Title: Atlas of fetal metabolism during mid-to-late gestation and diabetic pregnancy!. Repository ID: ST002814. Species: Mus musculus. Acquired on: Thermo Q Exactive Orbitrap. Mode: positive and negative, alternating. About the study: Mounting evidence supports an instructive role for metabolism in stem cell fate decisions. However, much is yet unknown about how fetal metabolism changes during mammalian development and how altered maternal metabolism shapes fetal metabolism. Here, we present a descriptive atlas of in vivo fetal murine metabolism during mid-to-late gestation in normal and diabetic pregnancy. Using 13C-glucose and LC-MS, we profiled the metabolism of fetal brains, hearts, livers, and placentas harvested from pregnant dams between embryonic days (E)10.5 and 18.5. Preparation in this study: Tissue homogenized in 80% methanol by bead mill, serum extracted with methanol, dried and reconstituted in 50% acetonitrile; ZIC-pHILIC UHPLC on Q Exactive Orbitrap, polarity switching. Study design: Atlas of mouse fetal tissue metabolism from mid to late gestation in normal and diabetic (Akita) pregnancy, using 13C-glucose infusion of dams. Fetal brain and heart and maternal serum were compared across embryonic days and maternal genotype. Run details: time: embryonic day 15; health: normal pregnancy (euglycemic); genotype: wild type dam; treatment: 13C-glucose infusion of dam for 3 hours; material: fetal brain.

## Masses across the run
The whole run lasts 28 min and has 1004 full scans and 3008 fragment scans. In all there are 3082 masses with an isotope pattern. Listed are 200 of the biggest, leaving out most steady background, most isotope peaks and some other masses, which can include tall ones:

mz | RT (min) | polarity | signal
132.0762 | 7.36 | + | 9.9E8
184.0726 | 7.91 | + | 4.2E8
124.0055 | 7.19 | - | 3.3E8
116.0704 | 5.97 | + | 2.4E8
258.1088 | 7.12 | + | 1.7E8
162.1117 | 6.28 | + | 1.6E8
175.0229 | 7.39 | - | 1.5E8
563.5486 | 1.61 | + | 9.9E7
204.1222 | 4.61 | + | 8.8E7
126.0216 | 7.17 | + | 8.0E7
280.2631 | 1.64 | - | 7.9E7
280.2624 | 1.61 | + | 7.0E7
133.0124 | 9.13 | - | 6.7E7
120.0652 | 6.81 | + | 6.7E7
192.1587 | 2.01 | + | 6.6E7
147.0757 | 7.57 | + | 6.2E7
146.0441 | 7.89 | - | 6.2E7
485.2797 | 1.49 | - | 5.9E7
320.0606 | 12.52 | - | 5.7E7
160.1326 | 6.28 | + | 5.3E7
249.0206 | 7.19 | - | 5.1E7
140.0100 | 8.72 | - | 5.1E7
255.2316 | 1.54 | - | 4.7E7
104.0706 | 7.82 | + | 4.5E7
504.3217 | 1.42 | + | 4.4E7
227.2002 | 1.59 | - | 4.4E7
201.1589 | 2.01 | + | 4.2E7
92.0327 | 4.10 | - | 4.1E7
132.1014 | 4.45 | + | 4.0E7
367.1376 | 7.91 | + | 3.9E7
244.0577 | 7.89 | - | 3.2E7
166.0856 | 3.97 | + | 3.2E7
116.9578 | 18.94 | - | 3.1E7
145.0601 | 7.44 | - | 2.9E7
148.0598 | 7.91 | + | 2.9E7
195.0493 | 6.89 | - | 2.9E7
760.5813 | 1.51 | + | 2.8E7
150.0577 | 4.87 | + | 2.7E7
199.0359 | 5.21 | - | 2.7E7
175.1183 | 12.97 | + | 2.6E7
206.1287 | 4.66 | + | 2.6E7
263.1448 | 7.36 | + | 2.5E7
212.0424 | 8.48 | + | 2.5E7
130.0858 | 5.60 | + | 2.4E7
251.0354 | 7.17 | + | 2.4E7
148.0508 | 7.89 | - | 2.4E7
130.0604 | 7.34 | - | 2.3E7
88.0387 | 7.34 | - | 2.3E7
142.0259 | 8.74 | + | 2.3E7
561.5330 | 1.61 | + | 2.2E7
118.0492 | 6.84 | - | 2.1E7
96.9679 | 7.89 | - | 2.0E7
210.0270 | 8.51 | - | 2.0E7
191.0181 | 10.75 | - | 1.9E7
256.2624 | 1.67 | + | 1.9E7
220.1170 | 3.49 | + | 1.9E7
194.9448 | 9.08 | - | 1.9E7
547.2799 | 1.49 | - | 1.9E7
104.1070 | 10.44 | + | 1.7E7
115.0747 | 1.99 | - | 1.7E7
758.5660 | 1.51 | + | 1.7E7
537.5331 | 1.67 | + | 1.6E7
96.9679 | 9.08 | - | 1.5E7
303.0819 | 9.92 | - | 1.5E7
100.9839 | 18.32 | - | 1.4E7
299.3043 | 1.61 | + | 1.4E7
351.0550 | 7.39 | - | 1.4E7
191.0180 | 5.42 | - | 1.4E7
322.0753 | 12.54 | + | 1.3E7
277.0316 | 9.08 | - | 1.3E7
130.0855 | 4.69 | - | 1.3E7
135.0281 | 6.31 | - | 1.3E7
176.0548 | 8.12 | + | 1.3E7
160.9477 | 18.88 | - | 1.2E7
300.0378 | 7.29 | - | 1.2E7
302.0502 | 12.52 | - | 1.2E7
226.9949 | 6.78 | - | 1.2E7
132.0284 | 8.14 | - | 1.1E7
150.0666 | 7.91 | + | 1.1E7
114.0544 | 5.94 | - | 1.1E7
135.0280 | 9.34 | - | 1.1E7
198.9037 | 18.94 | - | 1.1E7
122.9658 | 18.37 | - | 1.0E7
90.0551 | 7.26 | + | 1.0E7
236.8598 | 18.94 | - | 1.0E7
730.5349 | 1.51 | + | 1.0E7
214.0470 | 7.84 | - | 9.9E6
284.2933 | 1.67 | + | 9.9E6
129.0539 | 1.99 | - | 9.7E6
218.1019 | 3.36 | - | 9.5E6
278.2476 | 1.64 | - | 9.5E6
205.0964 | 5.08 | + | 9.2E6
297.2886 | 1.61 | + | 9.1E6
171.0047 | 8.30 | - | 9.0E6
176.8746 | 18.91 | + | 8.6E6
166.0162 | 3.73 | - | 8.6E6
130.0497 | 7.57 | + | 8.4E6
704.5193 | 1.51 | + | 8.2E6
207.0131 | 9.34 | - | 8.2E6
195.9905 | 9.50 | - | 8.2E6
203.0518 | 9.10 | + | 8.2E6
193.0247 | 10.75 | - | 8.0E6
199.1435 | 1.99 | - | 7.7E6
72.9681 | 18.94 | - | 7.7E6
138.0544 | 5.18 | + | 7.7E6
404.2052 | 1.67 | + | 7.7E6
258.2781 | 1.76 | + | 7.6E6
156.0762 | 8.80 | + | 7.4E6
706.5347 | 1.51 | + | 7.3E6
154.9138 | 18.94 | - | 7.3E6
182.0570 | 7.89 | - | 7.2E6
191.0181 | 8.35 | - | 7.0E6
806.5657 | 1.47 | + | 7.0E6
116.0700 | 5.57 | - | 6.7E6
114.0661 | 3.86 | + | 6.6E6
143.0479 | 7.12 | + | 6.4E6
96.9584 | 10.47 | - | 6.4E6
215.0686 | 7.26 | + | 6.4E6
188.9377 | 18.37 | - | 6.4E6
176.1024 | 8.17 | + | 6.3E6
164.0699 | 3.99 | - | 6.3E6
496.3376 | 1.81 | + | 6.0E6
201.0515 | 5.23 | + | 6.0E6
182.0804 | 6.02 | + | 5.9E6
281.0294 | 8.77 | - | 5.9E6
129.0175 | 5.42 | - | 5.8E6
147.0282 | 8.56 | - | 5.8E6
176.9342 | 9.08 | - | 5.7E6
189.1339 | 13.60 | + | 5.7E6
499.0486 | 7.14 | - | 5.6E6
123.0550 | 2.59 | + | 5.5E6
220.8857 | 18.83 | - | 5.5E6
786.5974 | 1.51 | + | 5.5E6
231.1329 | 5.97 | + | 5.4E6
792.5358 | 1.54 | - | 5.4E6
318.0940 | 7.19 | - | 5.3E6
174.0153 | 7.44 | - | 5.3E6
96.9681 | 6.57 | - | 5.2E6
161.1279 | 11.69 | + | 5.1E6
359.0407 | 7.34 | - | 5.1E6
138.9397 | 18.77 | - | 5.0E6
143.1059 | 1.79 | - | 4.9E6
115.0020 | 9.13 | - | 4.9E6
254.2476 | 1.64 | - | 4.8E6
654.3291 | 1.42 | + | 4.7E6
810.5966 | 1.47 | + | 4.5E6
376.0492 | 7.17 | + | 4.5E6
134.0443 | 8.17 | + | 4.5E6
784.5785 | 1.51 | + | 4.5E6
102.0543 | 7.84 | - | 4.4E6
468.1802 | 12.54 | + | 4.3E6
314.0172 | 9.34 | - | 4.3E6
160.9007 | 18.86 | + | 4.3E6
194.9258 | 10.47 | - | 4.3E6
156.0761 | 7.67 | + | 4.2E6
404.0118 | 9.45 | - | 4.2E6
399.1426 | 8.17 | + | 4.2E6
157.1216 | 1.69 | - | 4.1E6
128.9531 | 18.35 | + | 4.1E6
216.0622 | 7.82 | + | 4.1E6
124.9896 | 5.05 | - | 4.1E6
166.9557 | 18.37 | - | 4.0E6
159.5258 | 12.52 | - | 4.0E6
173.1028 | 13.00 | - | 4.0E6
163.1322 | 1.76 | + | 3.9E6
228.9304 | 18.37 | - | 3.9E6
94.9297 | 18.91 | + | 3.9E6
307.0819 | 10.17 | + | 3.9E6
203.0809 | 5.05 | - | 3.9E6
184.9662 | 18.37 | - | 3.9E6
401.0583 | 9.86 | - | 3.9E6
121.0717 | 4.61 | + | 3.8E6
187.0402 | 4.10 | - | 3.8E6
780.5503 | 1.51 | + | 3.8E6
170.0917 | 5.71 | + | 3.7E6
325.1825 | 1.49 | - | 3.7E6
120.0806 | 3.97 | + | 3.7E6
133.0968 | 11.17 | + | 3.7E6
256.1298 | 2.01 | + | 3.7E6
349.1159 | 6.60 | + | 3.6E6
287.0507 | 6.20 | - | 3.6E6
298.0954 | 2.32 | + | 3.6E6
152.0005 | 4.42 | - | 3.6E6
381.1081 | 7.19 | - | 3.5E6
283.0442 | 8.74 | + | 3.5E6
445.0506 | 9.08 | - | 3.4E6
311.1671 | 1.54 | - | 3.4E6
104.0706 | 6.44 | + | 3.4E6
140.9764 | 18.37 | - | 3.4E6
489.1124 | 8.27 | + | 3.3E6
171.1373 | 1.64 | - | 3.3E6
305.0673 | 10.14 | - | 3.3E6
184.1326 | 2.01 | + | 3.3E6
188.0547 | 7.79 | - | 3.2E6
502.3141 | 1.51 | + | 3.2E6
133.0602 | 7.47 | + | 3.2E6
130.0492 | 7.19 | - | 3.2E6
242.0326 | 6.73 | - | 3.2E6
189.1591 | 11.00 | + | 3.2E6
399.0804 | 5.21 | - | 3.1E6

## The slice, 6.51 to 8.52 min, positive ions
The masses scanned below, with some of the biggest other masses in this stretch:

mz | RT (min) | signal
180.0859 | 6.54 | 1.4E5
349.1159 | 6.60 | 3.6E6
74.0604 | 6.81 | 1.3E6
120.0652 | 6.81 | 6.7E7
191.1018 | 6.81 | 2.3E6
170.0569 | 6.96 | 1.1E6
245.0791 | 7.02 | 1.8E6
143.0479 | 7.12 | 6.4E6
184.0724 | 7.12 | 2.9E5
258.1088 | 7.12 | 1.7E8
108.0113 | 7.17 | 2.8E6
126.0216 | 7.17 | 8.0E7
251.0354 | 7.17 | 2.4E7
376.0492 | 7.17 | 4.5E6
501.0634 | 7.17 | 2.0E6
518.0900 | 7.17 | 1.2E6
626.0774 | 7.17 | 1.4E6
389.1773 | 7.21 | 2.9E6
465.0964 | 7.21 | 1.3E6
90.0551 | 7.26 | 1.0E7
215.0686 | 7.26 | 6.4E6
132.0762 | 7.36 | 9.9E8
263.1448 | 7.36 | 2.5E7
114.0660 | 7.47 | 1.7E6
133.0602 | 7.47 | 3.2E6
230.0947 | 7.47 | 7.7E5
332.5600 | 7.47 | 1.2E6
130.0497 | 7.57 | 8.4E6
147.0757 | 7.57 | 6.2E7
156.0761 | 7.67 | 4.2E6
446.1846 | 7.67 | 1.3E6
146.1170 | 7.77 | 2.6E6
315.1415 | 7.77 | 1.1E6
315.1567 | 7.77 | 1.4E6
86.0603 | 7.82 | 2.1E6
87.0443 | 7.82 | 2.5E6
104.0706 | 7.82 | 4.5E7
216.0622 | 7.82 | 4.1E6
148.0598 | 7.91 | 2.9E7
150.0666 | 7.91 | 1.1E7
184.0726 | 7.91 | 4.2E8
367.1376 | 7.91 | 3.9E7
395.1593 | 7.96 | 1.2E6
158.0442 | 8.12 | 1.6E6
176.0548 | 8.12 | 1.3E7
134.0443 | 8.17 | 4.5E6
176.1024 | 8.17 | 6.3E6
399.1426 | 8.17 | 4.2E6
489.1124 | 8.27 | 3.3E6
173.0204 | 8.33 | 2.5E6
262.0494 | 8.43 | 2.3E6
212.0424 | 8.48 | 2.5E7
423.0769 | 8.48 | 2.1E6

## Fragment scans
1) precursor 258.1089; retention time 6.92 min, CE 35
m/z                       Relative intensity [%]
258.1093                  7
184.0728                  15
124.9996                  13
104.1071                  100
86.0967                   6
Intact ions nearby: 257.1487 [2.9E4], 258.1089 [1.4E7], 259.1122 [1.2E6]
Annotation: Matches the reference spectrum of Glycero-3-phosphocholine. Formula C8H20NO6P, ion [M+H]+, structure C[N+](C)(C)CCOP(=O)([O-])OCC(O)CO. Belongs to Lipids and lipid-like molecules / Glycerophospholipids.
Peak formulas, by exact mass:
- 258.1093 C8H21NO6P+ (precursor)
- 184.0728 C5H15NO4P+ loss of C3H6O2
- 124.9996 C2H6O4P+ loss of C6H15NO2
- 104.1071 C5H14NO+ loss of C3H7O5P
- 86.0967 C5H12N+ loss of C3H9O6P

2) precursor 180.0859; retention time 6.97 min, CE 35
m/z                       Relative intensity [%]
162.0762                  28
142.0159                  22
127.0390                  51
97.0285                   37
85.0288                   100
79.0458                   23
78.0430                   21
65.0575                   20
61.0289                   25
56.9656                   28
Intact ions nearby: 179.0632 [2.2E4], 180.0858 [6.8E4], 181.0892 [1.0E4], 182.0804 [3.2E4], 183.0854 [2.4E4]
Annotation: Ion formula C6H14NO5+; adduct and structure open.
Candidates, with the chance of each:
- 2-amino-6-(hydroxymethyl)oxane-3,4,5-triol, NC1OC(CO)C(O)C(O)C1O as [M+H]+ (16%)
- 1,6-anhydro-b-glucose, OC1C2COC(O2)C(O)C1O as [M+NH4]+ (3%)
- not listed (81%)
Peak formulas, by exact mass:
- 162.0762 C6H12NO4+ loss of H2O
- 127.0390 C6H7O3+ loss of 2 H2O + NH3
- 97.0285 C5H5O2+
- 85.0288 C4H5O2+
- 61.0289 C2H5O2+ loss of C4H9NO3

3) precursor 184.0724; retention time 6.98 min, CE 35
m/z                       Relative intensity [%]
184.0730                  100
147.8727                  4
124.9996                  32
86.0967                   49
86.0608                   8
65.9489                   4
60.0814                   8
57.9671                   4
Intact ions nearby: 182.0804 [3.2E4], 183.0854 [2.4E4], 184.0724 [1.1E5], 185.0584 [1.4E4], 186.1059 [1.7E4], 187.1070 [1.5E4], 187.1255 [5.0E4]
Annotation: Appears at about the same time as scan 1, which has this ion among its fragments, so it may be a piece broken off in the ion source. Without that clue: Best structure, with high confidence: Phosphocholine, C[N+](C)(C)CCOP(=O)([O-])O (C5H15NO4P, [M]+).
Candidates for C5H14NO4P [M]+, with the chance of each:
- Phosphocholine, C[N+](C)(C)CCOP(=O)([O-])O (94%)
- not listed (6%)
Peak formulas, by exact mass:
- 184.0730 C5H15NO4P+ (precursor)
- 124.9996 C2H6O4P+ loss of C3H9N
- 86.0967 C5H12N+ loss of H3PO4
- 86.0608 C4H8NO+
- 60.0814 C3H10N+ protonated trimethylamine

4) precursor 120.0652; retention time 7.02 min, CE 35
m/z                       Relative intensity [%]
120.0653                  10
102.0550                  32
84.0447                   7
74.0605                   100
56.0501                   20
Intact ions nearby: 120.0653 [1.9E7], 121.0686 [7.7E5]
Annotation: Ion C4H10NO3+, likely [M+H]+ of C4H9NO3; structure open. Class: Carboxylic acids and derivatives.
Candidates for C4H9NO3 [M+H]+, with the chance of each:
- threonine, CC(O)C(N)C(=O)O (16%)
- not listed (84%)
Peak formulas, by exact mass:
- 120.0653 C4H10NO3+ (precursor)
- 102.0550 C4H8NO2+ loss of H2O
- 84.0447 C4H6NO+ loss of 2 H2O
- 74.0605 C3H8NO+ loss of CH2O2
- 56.0501 C3H6N+ loss of CH2O2 + H2O

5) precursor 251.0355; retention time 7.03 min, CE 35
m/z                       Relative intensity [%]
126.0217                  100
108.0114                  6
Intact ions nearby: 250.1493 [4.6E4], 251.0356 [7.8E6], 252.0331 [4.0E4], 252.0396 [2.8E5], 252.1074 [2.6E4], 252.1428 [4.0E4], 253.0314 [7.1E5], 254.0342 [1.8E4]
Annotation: Ion formula C4H15N2O6S2+; adduct and structure open.
Peak formulas, by exact mass:
- 126.0217 C2H8NO3S+ loss of C2H7NO3S
- 108.0114 C2H6NO2S+

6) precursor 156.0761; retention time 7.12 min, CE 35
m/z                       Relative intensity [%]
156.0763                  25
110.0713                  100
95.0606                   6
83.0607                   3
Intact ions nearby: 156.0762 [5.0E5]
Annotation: Best structure, with high confidence: histidine, NC(Cc1c[nH]cn1)C(=O)O (C6H9N3O2, [M+H]+).
Candidates for C6H9N3O2 [M+H]+, with the chance of each:
- histidine, NC(Cc1c[nH]cn1)C(=O)O (90%)
- not listed (10%)
Peak formulas, by exact mass:
- 156.0763 C6H10N3O2+ (precursor)
- 110.0713 C5H8N3+ histidine immonium
- 95.0606 C5H7N2+ loss of CH3NO2

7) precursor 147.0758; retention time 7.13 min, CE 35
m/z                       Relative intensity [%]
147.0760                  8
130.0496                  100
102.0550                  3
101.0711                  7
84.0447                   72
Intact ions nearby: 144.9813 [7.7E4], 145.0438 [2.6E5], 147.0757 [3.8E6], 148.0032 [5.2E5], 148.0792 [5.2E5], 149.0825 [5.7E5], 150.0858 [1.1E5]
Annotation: Neutral formula C5H10N2O3 ([M+H]+); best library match Glutamine, SMILES N=C(O)CCC(N)C(=O)O. Compound class: Organic acids and derivatives / Carboxylic acids and derivatives.
Peak formulas, by exact mass:
- 147.0760 C5H11N2O3+ (precursor)
- 130.0496 C5H8NO3+ loss of NH3
- 102.0550 C4H8NO2+ loss of CH3NO
- 101.0711 C4H9N2O+ loss of CH2O2
- 84.0447 C4H6NO+ loss of CH5NO2

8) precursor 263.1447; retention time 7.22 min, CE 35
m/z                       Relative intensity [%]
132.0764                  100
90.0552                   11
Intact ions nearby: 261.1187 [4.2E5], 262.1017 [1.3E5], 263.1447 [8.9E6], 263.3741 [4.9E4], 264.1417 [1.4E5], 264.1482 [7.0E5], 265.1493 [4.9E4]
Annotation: Ion formula C8H19N6O4+; adduct and structure open.
Peak formulas, by exact mass:
- 132.0764 C4H10N3O2+ loss of C4H9N3O2
- 90.0552 C3H8NO2+ loss of C5H11N5O2

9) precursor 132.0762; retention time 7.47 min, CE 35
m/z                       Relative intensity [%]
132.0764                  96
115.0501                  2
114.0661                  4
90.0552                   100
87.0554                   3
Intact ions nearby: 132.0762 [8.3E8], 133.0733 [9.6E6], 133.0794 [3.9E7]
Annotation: [M+H]+ of C4H9N3O2, probably Creatine, CN(CC(=O)O)C(=N)N. Class: Carboxylic acids and derivatives.
Candidates for C4H9N3O2 [M+H]+, with the chance of each:
- Creatine, CN(CC(=O)O)C(=N)N (85%)
- not listed (15%)
Peak formulas, by exact mass:
- 132.0764 C4H10N3O2+ (precursor)
- 114.0661 C4H8N3O+ loss of H2O
- 90.0552 C3H8NO2+ loss of CH2N2

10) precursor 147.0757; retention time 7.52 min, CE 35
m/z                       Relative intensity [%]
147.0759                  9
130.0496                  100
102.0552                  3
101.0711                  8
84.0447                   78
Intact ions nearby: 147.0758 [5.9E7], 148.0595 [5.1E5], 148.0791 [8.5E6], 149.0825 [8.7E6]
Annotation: Best structure, with high confidence: Glutamine, NC(=O)CCC(N)C(=O)O (C5H10N2O3, [M+H]+). Class: Carboxylic acids and derivatives.
Candidates for C5H10N2O3 [M+H]+, with the chance of each:
- Glutamine, NC(=O)CCC(N)C(=O)O (91%)
- not listed (9%)
Peak formulas, by exact mass:
- 147.0759 C5H11N2O3+ (precursor)
- 130.0496 C5H8NO3+ loss of NH3
- 101.0711 C4H9N2O+ loss of CH2O2
- 84.0447 C4H6NO+ loss of CH5NO2

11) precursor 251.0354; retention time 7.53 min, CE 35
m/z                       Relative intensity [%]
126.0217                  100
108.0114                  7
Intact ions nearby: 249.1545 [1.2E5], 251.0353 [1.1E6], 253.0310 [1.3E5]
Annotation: Ion formula C4H15N2O6S2+; adduct and structure open.
Peak formulas, by exact mass:
- 126.0217 C2H8NO3S+ loss of C2H7NO3S
- 108.0114 C2H6NO2S+

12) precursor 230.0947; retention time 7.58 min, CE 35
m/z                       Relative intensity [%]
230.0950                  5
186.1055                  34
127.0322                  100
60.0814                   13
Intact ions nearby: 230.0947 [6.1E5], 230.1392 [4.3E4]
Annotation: Ergothioneine, C9H15N3O2S, [M+H]+, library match (level 2). SMILES C[N+](C)(C)C(Cc1c[nH]c(=S)[nH]1)C(=O)[O-] Isomers are not excluded.
Peak formulas, by exact mass:
- 230.0950 C9H16N3O2S+ (precursor)
- 186.1055 C8H16N3S+ loss of CO2
- 127.0322 C5H7N2S+ loss of C4H9NO2
- 60.0814 C3H10N+ protonated trimethylamine

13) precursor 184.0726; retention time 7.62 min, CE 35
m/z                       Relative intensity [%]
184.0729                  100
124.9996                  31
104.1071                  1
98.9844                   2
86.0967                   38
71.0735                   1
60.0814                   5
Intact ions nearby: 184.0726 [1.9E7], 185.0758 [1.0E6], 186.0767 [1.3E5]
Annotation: Ion formula C5H15NO4P+; adduct and structure open.
Peak formulas, by exact mass:
- 184.0729 C5H15NO4P+ (precursor)
- 124.9996 C2H6O4P+ loss of C3H9N
- 86.0967 C5H12N+ loss of H3PO4
- 60.0814 C3H10N+ loss of C2H5O4P

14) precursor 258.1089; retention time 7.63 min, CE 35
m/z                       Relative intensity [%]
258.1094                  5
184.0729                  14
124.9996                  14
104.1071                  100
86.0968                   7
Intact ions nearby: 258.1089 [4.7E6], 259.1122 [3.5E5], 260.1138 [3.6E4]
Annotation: Neutral formula C8H20NO6P ([M+H]+); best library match Glycero-3-phosphocholine, SMILES C[N+](C)(C)CCOP(=O)([O-])OCC(O)CO.
Peak formulas, by exact mass:
- 258.1094 C8H21NO6P+ (precursor)
- 184.0729 C5H15NO4P+ loss of C3H6O2
- 124.9996 C2H6O4P+ loss of C6H15NO2
- 104.1071 C5H14NO+ loss of C3H7O5P
- 86.0968 C5H12N+ loss of C3H9O6P

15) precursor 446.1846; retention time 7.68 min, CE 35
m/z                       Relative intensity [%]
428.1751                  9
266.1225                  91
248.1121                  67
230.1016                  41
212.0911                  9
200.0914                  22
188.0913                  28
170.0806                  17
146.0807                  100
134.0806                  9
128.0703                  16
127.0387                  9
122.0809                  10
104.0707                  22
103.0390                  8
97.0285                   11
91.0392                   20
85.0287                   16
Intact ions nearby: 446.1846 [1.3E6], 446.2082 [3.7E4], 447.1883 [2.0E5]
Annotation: Ion C16H32NO13+, likely [M+H]+ of C16H31NO13; structure open.
Peak formulas, by exact mass:
- 428.1751 C16H30NO12+ loss of H2O
- 266.1225 C10H20NO7+ loss of C6H12O6
- 248.1121 C10H18NO6+ loss of C6H14O7
- 230.1016 C10H16NO5+
- 212.0911 C10H14NO4+
- 200.0914 C9H14NO4+
- 188.0913 C8H14NO4+
- 170.0806 C8H12NO3+
- 146.0807 C6H12NO3+
- 134.0806 C5H12NO3+
- 128.0703 C6H10NO2+
- 127.0387 C6H7O3+
- 122.0809 C4H12NO3+
- 104.0707 C4H10NO2+
- 103.0390 C4H7O3+
- 97.0285 C5H5O2+
- 91.0392 C3H7O3+
- 85.0287 C4H5O2+

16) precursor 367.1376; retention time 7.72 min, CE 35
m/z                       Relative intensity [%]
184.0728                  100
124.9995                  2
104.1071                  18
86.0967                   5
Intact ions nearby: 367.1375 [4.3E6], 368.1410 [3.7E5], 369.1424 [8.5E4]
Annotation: Ion formula C10H29N2O8P2+; adduct and structure open. This ion alone may not settle the call.
Peak formulas, by exact mass:
- 184.0728 C5H15NO4P+ loss of C5H14NO4P
- 104.1071 C5H14NO+
- 86.0967 C5H12N+

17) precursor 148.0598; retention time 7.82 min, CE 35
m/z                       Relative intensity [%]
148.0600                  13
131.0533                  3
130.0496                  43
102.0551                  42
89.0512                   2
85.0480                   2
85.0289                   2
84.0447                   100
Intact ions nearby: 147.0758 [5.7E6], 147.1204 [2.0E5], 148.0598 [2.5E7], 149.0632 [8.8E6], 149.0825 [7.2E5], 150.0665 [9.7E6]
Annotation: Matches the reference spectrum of glutamic acid. Formula C5H9NO4, ion [M+H]+, structure NC(CCC(=O)O)C(=O)O. Stereochemistry is not determined. Belongs to Carboxylic acids and derivatives.
Peak formulas, by exact mass:
- 148.0600 C5H10NO4+ (precursor)
- 130.0496 C5H8NO3+ loss of H2O
- 102.0551 C4H8NO2+ loss of CH2O2
- 85.0289 C4H5O2+ loss of CH5NO2
- 84.0447 C4H6NO+ loss of CH2O2 + H2O

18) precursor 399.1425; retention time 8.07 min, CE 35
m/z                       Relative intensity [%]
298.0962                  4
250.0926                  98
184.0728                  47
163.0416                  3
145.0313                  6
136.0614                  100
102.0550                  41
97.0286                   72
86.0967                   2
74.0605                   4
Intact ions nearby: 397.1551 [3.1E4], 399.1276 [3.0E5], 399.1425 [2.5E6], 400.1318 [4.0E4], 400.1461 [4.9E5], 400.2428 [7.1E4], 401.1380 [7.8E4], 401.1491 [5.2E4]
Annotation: [M+H]+ of S-adenosyl-L-methionine (C15H22N6O5S); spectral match. C1(O)C(C[S+](C)CCC(N)C(=O)[O-])OC(n2cnc3c(N)ncnc32)C1O No standard was run, so an isomer is possible. Compound class: Nucleosides, nucleotides, and analogues > 5-deoxyribonucleosides.
Peak formulas, by exact mass:
- 298.0962 C11H16N5O3S+ loss of C4H7NO2
- 250.0926 C10H12N5O3+ (piece *CC1OC(n2cnc3c(N)ncnc32)C(O)C1O)
- 136.0614 C5H6N5+ protonated adenine
- 102.0550 C4H8NO2+
- 97.0286 C5H5O2+

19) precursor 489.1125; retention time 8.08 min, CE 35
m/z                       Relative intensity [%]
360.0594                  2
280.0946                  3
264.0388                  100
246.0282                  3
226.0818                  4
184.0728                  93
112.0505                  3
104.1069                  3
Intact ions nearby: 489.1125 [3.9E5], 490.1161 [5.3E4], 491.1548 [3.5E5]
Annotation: Neutral formula C14H26N4O11P2 ([M+H]+); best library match Citicoline, SMILES C[N+](C)(C)CCOP(=O)([O-])OP(=O)(O)OCC1OC(n2ccc(N)nc2=O)C(O)C1O. Compound class: Nucleosides, nucleotides, and analogues / Pyrimidine nucleotides.
Peak formulas, by exact mass:
- 280.0946 C10H19NO6P+
- 226.0818 C9H12N3O4+ (piece *CC1OC(n2ccc(N)nc2=O)C(O)C1O)
- 184.0728 C5H15NO4P+ phosphocholine head group
- 112.0505 C4H6N3O+ (piece *n1ccc(N)nc1=O)
- 104.1069 C5H14NO+ choline

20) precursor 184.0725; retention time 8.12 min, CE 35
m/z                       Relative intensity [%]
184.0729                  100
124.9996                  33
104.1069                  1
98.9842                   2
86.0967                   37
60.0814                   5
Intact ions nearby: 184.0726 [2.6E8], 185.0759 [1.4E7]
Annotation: Ion formula C5H15NO4P+; adduct and structure open. Possibly formed in the source.
Peak formulas, by exact mass:
- 184.0729 C5H15NO4P+ (precursor)
- 124.9996 C2H6O4P+ loss of C3H9N
- 98.9842 H4O4P+ loss of C5H11N
- 86.0967 C5H12N+ loss of H3PO4
- 60.0814 C3H10N+ loss of C2H5O4P

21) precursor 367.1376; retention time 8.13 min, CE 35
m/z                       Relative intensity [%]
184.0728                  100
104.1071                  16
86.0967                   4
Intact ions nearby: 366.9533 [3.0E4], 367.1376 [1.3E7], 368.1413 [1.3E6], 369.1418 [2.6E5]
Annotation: Ion formula C10H29N2O8P2+; adduct and structure open. This ion alone may not settle the call.
Peak formulas, by exact mass:
- 184.0728 C5H15NO4P+ loss of C5H14NO4P
- 104.1071 C5H14NO+

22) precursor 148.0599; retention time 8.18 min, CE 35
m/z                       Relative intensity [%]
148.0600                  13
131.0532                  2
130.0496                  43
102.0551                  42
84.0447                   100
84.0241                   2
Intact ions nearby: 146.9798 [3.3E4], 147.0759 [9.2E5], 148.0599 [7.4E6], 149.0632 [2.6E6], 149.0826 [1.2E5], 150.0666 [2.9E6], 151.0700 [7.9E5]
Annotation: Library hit: glutamic acid; C5H9NO4; [M+H]+; NC(CCC(=O)O)C(=O)O. No standard was run, so an isomer is possible.
Peak formulas, by exact mass:
- 148.0600 C5H10NO4+ (precursor)
- 130.0496 C5H8NO3+ loss of H2O
- 102.0551 C4H8NO2+ loss of CH2O2
- 84.0447 C4H6NO+ loss of CH2O2 + H2O

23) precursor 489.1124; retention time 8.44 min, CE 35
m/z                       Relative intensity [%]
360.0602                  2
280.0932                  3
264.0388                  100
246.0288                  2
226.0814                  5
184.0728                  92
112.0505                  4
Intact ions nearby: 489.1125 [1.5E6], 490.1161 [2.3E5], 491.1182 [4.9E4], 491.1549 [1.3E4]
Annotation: Neutral formula C14H26N4O11P2 ([M+H]+); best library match Citicoline, SMILES C[N+](C)(C)CCOP(=O)([O-])OP(=O)(O)OCC1OC(n2ccc(N)nc2=O)C(O)C1O.
Peak formulas, by exact mass:
- 226.0814 C9H12N3O4+ (piece *CC1OC(n2ccc(N)nc2=O)C(O)C1O)
- 184.0728 C5H15NO4P+ phosphocholine head group
- 112.0505 C4H6N3O+ (piece *n1ccc(N)nc1=O)

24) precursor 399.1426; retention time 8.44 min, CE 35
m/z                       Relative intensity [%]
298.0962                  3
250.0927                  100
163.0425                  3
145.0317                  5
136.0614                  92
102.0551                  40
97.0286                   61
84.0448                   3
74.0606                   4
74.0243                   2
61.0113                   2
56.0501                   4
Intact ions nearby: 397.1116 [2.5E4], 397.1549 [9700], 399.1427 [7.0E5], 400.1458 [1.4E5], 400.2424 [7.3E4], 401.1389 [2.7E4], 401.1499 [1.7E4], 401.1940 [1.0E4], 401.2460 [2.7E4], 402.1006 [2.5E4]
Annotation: S-adenosyl-L-methionine, C15H22N6O5S, [M+H]+, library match (level 2). SMILES C[S+](CCC(N)C(=O)[O-])CC1OC(n2cnc3c(N)ncnc32)C(O)C1O.
Peak formulas, by exact mass:
- 298.0962 C11H16N5O3S+ loss of C4H7NO2
- 250.0927 C10H12N5O3+ (piece *CC1OC(n2cnc3c(N)ncnc32)C(O)C1O)
- 163.0425 C6H11O3S+
- 145.0317 C6H9O2S+
- 136.0614 C5H6N5+ protonated adenine
- 102.0551 C4H8NO2+
- 97.0286 C5H5O2+
- 84.0448 C4H6NO+
- 74.0606 C3H8NO+
- 74.0243 C2H4NO2+
- 61.0113 C2H5S+
- 56.0501 C3H6N+

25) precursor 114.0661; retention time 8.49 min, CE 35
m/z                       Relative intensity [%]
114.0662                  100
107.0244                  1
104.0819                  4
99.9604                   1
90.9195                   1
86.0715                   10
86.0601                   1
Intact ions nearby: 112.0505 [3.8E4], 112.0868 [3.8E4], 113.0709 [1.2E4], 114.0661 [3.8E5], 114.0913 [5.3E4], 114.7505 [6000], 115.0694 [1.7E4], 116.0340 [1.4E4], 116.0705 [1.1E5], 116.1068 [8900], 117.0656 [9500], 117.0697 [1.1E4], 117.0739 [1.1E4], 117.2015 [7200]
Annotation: Ion C4H8N3O+, likely [M+H]+ of C4H7N3O; structure open.
Candidates, with the chance of each:
- Creatinine, CN1CC(=O)NC1=N as [M+H]+ (48%)
- Creatine, CN(CC(=O)O)C(=N)N as [M+H-H2O]+ (5%)
- not listed (47%)
Peak formulas, by exact mass:
- 114.0662 C4H8N3O+ (precursor)
- 86.0715 C3H8N3+ loss of CO

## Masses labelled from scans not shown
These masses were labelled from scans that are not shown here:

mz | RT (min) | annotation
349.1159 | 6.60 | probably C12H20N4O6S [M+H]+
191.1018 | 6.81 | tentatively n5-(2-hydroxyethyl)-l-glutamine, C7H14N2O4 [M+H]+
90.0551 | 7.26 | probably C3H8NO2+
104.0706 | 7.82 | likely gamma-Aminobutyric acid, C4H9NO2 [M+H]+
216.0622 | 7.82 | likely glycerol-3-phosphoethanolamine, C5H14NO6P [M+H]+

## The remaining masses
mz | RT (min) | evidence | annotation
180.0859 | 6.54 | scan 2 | C6H14NO5+
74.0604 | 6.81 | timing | probably an in-source fragment of the molecule that gives 120.0652 (C4H9NO3)
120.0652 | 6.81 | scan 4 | probably C4H9NO3 [M+H]+
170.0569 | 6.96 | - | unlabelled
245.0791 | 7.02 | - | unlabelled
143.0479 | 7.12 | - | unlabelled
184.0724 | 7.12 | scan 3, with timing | Phosphocholine, C5H15NO4P [M]+, though it may just be an in-source fragment of the molecule that gives 258.1088 (putatively Glycero-3-phosphocholine)
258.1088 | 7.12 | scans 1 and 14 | putatively Glycero-3-phosphocholine, C8H20NO6P [M+H]+
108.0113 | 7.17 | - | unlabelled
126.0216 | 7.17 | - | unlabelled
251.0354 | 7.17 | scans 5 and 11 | C4H15N2O6S2+
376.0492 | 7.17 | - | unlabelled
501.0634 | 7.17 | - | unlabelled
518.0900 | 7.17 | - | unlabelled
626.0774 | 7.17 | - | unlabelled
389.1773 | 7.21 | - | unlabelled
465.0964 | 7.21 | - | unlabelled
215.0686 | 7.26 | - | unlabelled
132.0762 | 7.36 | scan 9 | likely Creatine, C4H9N3O2 [M+H]+
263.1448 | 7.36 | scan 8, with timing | probably [2M+H]+ of the molecule that gives 132.0762 (likely Creatine)
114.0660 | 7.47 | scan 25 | probably C4H7N3O [M+H]+
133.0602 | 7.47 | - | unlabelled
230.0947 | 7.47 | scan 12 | putatively Ergothioneine, C9H15N3O2S [M+H]+
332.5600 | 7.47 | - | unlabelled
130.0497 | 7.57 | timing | probably [M+H-NH3]+ of the molecule that gives 147.0757 (putatively Glutamine)
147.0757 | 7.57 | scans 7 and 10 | putatively Glutamine, C5H10N2O3 [M+H]+
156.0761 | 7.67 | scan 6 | histidine, C6H9N3O2 [M+H]+
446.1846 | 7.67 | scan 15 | probably C16H31NO13 [M+H]+
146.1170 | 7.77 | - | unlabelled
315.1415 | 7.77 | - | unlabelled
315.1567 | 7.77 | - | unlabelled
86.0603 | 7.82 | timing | probably [M+H-H2O]+ of the molecule that gives 104.0706 (likely gamma-Aminobutyric acid)
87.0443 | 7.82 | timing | probably [M+H-NH3]+ of the molecule that gives 104.0706 (likely gamma-Aminobutyric acid)
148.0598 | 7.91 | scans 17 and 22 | putatively glutamic acid, C5H9NO4 [M+H]+
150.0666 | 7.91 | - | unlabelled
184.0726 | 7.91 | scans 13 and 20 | C5H15NO4P+
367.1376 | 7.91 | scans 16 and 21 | probably C10H29N2O8P2+
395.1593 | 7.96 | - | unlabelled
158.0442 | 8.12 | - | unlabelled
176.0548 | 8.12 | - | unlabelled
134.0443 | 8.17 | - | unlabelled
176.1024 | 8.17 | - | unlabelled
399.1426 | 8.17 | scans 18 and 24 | putatively S-adenosyl-L-methionine, C15H22N6O5S [M+H]+
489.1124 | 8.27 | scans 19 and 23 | putatively Citicoline, C14H26N4O11P2 [M+H]+
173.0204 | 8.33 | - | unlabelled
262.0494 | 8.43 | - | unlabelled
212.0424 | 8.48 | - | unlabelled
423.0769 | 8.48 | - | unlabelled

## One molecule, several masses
- At 6.81 min, 2 masses probably come from one molecule, C4H9NO3: 120.0652 [M+H]+ and 74.0604 fragment.
- At 7.36 min, 2 masses probably come from one molecule, likely Creatine (C4H9N3O2): 132.0762 [M+H]+ and 263.1448 [2M+H]+.
- At 7.57 min, 2 masses probably come from one molecule, putatively Glutamine (C5H10N2O3): 147.0757 [M+H]+ and 130.0497 [M+H-NH3]+.
- At 7.82 min, 3 masses probably come from one molecule, likely gamma-Aminobutyric acid (C4H9NO2): 104.0706 [M+H]+, 86.0603 [M+H-H2O]+ and 87.0443 [M+H-NH3]+.